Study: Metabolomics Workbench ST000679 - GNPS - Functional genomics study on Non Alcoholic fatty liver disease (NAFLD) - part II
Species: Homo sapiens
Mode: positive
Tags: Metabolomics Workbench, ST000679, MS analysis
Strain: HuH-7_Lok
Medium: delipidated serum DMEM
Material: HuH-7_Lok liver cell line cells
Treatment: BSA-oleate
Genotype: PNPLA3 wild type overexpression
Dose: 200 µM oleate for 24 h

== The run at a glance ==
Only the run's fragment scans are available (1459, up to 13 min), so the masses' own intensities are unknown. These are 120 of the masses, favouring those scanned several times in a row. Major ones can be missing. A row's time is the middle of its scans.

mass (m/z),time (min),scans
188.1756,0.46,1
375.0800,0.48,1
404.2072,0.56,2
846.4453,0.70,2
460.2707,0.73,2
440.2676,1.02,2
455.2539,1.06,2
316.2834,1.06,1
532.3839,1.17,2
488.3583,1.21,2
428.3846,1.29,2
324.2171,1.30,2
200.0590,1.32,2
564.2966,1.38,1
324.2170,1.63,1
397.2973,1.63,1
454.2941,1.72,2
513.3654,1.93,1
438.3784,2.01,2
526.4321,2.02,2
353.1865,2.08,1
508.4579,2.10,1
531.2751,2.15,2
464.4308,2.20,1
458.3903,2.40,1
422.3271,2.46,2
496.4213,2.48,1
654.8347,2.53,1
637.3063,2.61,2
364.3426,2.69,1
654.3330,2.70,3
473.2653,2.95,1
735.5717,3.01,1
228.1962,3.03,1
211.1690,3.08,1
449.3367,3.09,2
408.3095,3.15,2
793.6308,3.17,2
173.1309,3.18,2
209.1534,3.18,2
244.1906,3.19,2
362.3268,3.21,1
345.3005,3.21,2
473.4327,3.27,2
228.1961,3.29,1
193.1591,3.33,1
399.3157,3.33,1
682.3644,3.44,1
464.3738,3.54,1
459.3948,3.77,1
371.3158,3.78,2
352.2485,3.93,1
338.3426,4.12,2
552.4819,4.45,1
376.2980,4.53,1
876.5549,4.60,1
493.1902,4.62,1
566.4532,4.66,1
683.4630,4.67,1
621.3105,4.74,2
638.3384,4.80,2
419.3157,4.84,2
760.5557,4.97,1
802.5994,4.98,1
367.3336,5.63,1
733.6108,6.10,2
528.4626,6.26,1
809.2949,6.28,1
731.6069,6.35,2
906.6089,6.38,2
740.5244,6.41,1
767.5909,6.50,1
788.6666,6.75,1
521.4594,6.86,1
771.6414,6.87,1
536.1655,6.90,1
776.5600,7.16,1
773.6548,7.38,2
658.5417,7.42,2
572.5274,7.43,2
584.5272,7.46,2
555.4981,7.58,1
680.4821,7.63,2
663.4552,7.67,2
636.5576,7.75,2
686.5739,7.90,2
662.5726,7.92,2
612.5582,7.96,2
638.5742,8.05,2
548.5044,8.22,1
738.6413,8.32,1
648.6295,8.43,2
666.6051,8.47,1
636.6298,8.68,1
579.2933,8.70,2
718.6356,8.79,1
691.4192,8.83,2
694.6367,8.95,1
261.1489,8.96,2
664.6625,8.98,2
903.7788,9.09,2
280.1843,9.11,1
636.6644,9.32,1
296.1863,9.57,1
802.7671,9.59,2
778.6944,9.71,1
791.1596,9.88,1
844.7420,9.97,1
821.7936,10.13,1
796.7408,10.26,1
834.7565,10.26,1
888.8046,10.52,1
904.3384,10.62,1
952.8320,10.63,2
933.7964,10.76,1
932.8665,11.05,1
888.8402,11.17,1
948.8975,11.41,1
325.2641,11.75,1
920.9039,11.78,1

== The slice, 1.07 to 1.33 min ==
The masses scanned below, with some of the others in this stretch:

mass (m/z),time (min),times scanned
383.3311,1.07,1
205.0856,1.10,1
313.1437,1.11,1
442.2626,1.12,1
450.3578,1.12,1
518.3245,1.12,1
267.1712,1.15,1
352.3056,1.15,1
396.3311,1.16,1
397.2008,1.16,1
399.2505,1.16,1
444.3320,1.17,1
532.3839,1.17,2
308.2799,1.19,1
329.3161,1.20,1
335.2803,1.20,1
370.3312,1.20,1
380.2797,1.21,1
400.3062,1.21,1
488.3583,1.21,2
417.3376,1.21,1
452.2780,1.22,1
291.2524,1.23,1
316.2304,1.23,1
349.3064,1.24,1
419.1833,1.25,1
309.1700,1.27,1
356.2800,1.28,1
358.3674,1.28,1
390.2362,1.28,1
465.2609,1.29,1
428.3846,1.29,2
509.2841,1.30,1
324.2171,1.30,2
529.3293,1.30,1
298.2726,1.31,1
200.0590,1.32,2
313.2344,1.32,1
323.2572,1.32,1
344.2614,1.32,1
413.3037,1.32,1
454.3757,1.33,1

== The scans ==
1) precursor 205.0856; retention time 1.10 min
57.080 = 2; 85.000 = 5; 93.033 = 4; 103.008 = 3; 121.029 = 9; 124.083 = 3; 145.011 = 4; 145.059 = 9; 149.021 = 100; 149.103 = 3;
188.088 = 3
The ion is C12H13O3+. This scan alone may not settle the call. Some main peaks are unassigned, so the spectrum may be mixed.

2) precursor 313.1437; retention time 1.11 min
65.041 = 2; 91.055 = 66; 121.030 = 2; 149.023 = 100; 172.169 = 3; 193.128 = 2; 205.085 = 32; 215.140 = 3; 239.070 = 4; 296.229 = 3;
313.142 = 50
Ion formula probably C19H21O4+. This ion alone may not settle the call. Estimated probability 0.63.
Peak assignments: 313.142 precursor | 239.070 C15H11O3+ loss of C4H10O | 149.023 C8H5O3+

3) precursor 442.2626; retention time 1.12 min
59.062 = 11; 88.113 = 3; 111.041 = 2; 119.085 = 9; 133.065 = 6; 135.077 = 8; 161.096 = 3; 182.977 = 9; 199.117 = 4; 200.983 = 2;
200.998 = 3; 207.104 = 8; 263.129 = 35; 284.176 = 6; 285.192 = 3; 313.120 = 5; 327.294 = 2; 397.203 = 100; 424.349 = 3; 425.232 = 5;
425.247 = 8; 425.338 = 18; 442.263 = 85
Ion formula probably C27H32N5O+. Estimated probability 0.54.
Peak assignments: 442.263 precursor | 425.232 C27H29N4O+ loss of NH3 | 397.203 C25H25N4O+ loss of C2H7N | 284.176 C17H22N3O+ | 263.129 C16H15N4+ | 133.065 C9H9O+ | 119.085 C9H11+

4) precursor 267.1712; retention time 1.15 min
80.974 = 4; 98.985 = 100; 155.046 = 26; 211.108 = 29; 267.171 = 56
[M+H]+ of C12H27O4P: Tributyl phosphate, CCCCOP(=O)(OCCCC)OCCCC. Estimated probability 0.92. Likely class: Organic phosphoric acids and derivatives.
Peak assignments: 267.171 precursor | 155.046 C4H12O4P+ | 98.985 H4O4P+
Chance of each structure for C12H27O4P [M+H]+: 0.92 Tributyl phosphate, CCCCOP(=O)(OCCCC)OCCCC | 0.08 something else

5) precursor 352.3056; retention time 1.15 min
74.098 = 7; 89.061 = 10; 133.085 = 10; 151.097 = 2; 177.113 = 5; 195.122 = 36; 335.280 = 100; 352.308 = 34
C18H42NO5+; most likely C18H38O5 as [M+NH4]+. No structure assigned. Estimated probability 0.92. Likely class: Organooxygen compounds.
Peak assignments: 352.308 precursor | 335.280 C18H39O5+ loss of NH3 | 195.122 C8H19O5+
Chance of each structure for C18H38O5 [M+NH4]+: 0.49 2-[2-[2-(2-decoxyethoxy)ethoxy]ethoxy]ethanol, CCCCCCCCCCOCCOCCOCCOCCO | 0.04 2-[2-[2-[2-(8-methylnonoxy)ethoxy]ethoxy]ethoxy]ethanol, CC(C)CCCCCCCOCCOCCOCCOCCO | 0.47 something else

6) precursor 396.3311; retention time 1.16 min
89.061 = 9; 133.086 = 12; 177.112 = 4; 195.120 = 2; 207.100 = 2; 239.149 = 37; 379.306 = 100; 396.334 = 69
[M+NH4]+ of C20H42O6; a weak lead is 2-[2-[2-[2-(2-decoxyethoxy)ethoxy]ethoxy]ethoxy]ethanol, CCCCCCCCCCOCCOCCOCCOCCOCCO or something close to it. Estimated probability 0.50. Likely class: Organooxygen compounds.
Peak assignments: 396.334 precursor | 379.306 C20H43O6+ loss of NH3 | 239.149 C10H23O6+ | 133.086 C6H13O3+ | 89.061 C4H9O2+
Chance of each structure for C20H42O6 [M+NH4]+: 0.35 2-[2-[2-[2-(2-decoxyethoxy)ethoxy]ethoxy]ethoxy]ethanol, CCCCCCCCCCOCCOCCOCCOCCOCCO | 0.11 CC(C)CCCCCCCOCCOCCOCCOCCOCCO | 0.05 CCCCCCC(C)CCOCCOCCOCCOCCOCCO | 0.05 CCCCC(C)CCCCOCCOCCOCCOCCOCCO | 0.05 CCCCCCCC(C)COCCOCCOCCOCCOCCO | 0.39 something else

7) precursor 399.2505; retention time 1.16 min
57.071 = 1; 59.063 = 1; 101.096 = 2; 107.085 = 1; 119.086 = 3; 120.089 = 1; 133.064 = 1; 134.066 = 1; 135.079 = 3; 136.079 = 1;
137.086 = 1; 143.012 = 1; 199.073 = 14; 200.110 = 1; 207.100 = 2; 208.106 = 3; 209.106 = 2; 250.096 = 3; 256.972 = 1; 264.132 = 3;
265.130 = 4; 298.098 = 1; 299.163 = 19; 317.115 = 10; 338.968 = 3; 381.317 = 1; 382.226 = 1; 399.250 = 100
[M+H]+ of C18H39O7P, probably Tri(butoxyethyl)phosphate, CCCCOCCOP(=O)(OCCOCCCC)OCCOCCCC. Estimated probability 0.81. Likely class: Organic phosphoric acids and derivatives.
Peak assignments: 399.250 precursor | 299.163 C12H28O6P+ from *OP(=O)(OCCOCCCC)OCCOCCCC | 199.073 C6H16O5P+ | 119.086 C9H11+ | 107.085 C8H11+ | 101.096 C6H13O+ from *CCOCCCC
Chance of each structure for C18H39O7P [M+H]+: 0.81 Tri(butoxyethyl)phosphate, CCCCOCCOP(=O)(OCCOCCCC)OCCOCCCC | 0.19 something else

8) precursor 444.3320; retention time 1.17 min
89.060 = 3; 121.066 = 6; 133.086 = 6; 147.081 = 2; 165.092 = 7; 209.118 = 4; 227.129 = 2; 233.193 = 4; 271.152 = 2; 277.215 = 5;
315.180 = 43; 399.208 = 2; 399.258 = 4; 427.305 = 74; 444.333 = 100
[M+NH4]+ of C24H42O6, probably CC(C)(C)CC(C)(C)c1ccc(OCCOCCOCCOCCOCCO)cc1. Estimated probability 0.73. Likely class: Benzene and substituted derivatives.
Peak assignments: 444.333 precursor | 427.305 C24H43O6+ loss of NH3 | 315.180 C16H27O6+ from *c1ccc(OCCOCCOCCOCCOCCO)cc1 | 209.118 C12H17O3+ | 165.092 C10H13O2+
Chance of each structure for C24H42O6 [M+NH4]+: 0.73 CC(C)(C)CC(C)(C)c1ccc(OCCOCCOCCOCCOCCO)cc1 | 0.05 CCCCCC(C)(C)c1ccc(OCCOCCOCCOCCOCCO)cc1 | 0.22 something else

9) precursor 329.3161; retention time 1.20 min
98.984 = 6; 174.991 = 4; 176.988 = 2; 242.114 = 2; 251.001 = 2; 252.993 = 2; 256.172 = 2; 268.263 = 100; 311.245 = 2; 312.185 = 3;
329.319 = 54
Ranked ion formulas (unconfirmed): C19H41N2O2+, score 0.11. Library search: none.

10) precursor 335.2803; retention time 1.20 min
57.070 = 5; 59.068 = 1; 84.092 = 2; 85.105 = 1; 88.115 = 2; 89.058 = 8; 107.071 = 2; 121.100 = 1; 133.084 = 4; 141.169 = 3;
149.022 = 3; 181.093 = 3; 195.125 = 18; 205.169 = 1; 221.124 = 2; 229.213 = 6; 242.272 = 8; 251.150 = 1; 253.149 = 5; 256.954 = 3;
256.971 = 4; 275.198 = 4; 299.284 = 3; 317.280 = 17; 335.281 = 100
Elutes with scan 5, and the two masses fit one molecule, C18H38O5, as [M+NH4]+ there and [M+H]+ here. So this ion is probably C18H39O5+.

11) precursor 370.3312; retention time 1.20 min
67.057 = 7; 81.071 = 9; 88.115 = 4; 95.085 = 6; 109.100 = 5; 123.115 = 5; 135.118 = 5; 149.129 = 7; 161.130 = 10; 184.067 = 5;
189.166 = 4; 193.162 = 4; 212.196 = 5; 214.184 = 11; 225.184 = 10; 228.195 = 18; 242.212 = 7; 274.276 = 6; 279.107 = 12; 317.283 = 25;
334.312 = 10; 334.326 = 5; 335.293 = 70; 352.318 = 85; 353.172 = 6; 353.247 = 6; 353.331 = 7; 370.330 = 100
Ion formula probably C22H44NO3+. This scan alone may not settle the call.

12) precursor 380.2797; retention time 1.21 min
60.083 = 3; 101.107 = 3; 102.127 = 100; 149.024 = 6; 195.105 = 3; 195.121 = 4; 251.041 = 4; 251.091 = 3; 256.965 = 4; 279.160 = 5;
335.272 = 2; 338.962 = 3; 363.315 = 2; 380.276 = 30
Ranked ion formulas (unconfirmed): C22H38NO4+, score 0.69. Assuming C22H38NO4+: fragments: 279.160 C16H23O4+, 149.024 C8H5O3+, 102.127 C6H16N+. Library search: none.

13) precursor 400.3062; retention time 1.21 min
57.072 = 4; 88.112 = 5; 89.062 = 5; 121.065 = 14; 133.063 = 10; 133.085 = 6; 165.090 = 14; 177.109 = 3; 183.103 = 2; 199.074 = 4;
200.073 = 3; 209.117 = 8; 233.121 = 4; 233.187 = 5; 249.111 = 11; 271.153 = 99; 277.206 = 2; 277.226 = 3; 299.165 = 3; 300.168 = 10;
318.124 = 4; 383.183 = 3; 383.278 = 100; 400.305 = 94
[M+NH4]+ of C22H38O5; best candidate, uncertain: Triton X-45(n=4), CC(C)(C)CC(C)(C)c1ccc(OCCOCCOCCOCCO)cc1. Estimated probability 0.67. Likely class: Benzene and substituted derivatives.
Peak assignments: 400.305 precursor | 383.278 C22H39O5+ loss of NH3 | 271.153 C14H23O5+ | 209.117 C12H17O3+ | 165.090 C10H13O2+ | 121.065 C8H9O+
Chance of each structure for C22H38O5 [M+NH4]+: 0.67 Triton X-45(n=4), CC(C)(C)CC(C)(C)c1ccc(OCCOCCOCCOCCO)cc1 | 0.03 CCCCCC(C)(C)c1ccc(OCCOCCOCCOCCO)cc1 | 0.30 something else

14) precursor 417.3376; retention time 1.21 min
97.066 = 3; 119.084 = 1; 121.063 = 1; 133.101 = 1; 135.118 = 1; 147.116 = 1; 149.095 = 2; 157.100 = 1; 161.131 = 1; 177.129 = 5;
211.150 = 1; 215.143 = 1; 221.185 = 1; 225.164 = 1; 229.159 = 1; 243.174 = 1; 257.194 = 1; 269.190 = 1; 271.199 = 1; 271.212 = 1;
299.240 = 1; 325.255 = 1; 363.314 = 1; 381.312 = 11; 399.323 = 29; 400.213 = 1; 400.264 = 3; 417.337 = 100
The ion is C27H45O3+. This scan alone may not settle the call.

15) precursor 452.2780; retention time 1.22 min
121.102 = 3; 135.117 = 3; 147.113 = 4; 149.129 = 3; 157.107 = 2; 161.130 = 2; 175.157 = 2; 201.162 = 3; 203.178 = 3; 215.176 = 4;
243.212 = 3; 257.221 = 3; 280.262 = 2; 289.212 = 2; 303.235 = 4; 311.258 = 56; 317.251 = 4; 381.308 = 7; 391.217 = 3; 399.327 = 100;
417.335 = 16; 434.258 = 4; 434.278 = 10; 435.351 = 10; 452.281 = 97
lysophosphatidylethanolamine; LPE 16:1; C21H42NO7P; [M+H]+. Double-bond position and branching are not determined.
Peak assignments: 452.281 precursor | 311.258 C19H35O3+

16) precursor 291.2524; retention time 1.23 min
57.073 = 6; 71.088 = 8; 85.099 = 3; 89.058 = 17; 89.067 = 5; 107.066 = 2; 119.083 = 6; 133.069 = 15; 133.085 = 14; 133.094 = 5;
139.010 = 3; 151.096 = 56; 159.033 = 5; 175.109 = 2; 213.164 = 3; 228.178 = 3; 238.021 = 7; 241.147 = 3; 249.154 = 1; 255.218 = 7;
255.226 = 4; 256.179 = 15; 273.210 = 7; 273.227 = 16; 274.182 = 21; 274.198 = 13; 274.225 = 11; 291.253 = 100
The ion is C16H35O4+. This scan alone may not settle the call.

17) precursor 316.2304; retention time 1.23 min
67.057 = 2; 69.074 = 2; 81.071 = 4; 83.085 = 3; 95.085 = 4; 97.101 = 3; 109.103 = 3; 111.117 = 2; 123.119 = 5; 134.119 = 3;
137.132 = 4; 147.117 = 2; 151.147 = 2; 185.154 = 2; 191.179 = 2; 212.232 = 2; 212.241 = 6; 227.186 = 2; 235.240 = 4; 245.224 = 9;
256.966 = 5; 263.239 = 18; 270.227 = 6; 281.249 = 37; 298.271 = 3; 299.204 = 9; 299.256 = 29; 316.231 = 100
Losses from the precursor: NH3 to 299.204. Low-mass fragments fit 137.132 C10H17+, 111.117 C8H15+, 97.101 C7H13+, 95.085 C7H11+, 83.085 C6H11+. No confident formula. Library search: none.

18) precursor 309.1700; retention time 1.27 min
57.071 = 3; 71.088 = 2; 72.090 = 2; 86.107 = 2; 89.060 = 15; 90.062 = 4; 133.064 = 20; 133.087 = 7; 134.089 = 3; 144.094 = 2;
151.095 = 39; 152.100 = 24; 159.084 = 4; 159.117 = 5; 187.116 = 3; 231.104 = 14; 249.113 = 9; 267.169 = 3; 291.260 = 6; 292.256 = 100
Ion formula probably C17H25O5+. This spectrum alone may not be enough to confirm it. Some main peaks are unassigned, so the spectrum may be mixed.

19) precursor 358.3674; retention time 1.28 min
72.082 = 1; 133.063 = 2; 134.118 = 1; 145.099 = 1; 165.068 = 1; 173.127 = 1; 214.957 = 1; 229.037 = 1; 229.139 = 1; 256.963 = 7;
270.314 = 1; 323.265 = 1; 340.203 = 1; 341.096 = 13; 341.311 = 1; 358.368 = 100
Ion formula probably C22H48NO2+.

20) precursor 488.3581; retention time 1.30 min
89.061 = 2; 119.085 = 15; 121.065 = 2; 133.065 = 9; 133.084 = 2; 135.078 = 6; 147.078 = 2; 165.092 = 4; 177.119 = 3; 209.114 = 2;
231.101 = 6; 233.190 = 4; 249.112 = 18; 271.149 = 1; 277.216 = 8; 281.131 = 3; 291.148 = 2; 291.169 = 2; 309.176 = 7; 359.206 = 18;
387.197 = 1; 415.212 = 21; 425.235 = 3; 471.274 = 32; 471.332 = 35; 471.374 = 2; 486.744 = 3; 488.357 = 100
[M+NH4]+ of C26H46O7, probably CC(C)(C)CC(C)(C)c1ccc(OCCOCCOCCOCCOCCOCCO)cc1. Estimated probability 0.76. Likely class: Benzene and substituted derivatives.
Peak assignments: 488.357 precursor | 471.332 C26H47O7+ loss of NH3 | 359.206 C18H31O7+ from *c1ccc(OCCOCCOCCOCCOCCOCCO)cc1 | 249.112 C14H17O4+ | 233.190 C16H25O+ from *CCOc1ccc(C(C)(C)CC(C)(C)C)cc1 | 231.101 C14H15O3+ | 133.065 C9H9O+ | 121.065 C8H9O+ | 119.085 C9H11+
Chance of each structure for C26H46O7 [M+NH4]+: 0.76 CC(C)(C)CC(C)(C)c1ccc(OCCOCCOCCOCCOCCOCCO)cc1 | 0.24 something else

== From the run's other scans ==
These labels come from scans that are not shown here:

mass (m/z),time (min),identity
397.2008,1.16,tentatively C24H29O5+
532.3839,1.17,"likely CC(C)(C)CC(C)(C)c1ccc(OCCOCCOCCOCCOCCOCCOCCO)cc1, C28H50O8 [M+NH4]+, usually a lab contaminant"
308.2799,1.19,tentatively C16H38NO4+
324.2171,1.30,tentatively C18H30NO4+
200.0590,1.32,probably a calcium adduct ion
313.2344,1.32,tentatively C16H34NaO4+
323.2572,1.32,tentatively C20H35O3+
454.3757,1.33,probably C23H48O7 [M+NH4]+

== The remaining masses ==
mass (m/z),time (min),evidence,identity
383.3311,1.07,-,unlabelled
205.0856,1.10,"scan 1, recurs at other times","probably C12H13O3+ (the spectrum may be mixed) (perhaps background, or a peak's tail)"
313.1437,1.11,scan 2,tentatively C19H21O4+
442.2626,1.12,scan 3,tentatively C27H32N5O+
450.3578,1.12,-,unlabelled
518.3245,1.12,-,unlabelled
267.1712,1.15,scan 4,"Tributyl phosphate, C12H27O4P [M+H]+, usually a lab contaminant"
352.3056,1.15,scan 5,probably C18H38O5 [M+NH4]+
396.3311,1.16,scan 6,"tentatively 2-[2-[2-[2-(2-decoxyethoxy)ethoxy]ethoxy]ethoxy]ethanol or an isomer, C20H42O6 [M+NH4]+, usually a lab contaminant"
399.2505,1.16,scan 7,"likely Tri(butoxyethyl)phosphate, C18H39O7P [M+H]+, usually a lab contaminant"
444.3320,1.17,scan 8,"likely CC(C)(C)CC(C)(C)c1ccc(OCCOCCOCCOCCOCCO)cc1, C24H42O6 [M+NH4]+, usually a lab contaminant"
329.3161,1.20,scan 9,unlabelled
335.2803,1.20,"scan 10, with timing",probably [M+H]+ of the molecule that gives 352.3056 (C18H38O5)
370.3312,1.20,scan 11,tentatively C22H44NO3+
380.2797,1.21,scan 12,unlabelled
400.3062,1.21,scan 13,"tentatively Triton X-45(n=4), C22H38O5 [M+NH4]+, usually a lab contaminant"
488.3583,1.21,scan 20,"likely CC(C)(C)CC(C)(C)c1ccc(OCCOCCOCCOCCOCCOCCO)cc1, C26H46O7 [M+NH4]+, usually a lab contaminant"
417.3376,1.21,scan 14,probably C27H45O3+
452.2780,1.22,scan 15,"LPE 16:1, C21H42NO7P [M+H]+"
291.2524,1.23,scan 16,probably C16H35O4+
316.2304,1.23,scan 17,unlabelled
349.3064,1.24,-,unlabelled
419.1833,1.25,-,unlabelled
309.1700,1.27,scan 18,tentatively C17H25O5+ (the spectrum may be mixed)
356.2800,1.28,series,"probably an ethoxylated polymer, one of a series with steps of C2H4O"
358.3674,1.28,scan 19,tentatively C22H48NO2+
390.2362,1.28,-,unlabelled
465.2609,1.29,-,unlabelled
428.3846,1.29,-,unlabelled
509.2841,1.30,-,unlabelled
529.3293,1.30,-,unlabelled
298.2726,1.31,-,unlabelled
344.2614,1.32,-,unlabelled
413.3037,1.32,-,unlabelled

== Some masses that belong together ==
- At 1.15 min, 2 masses probably come from one molecule, C18H38O5: 352.3056 [M+NH4]+ and 335.2803 [M+H]+.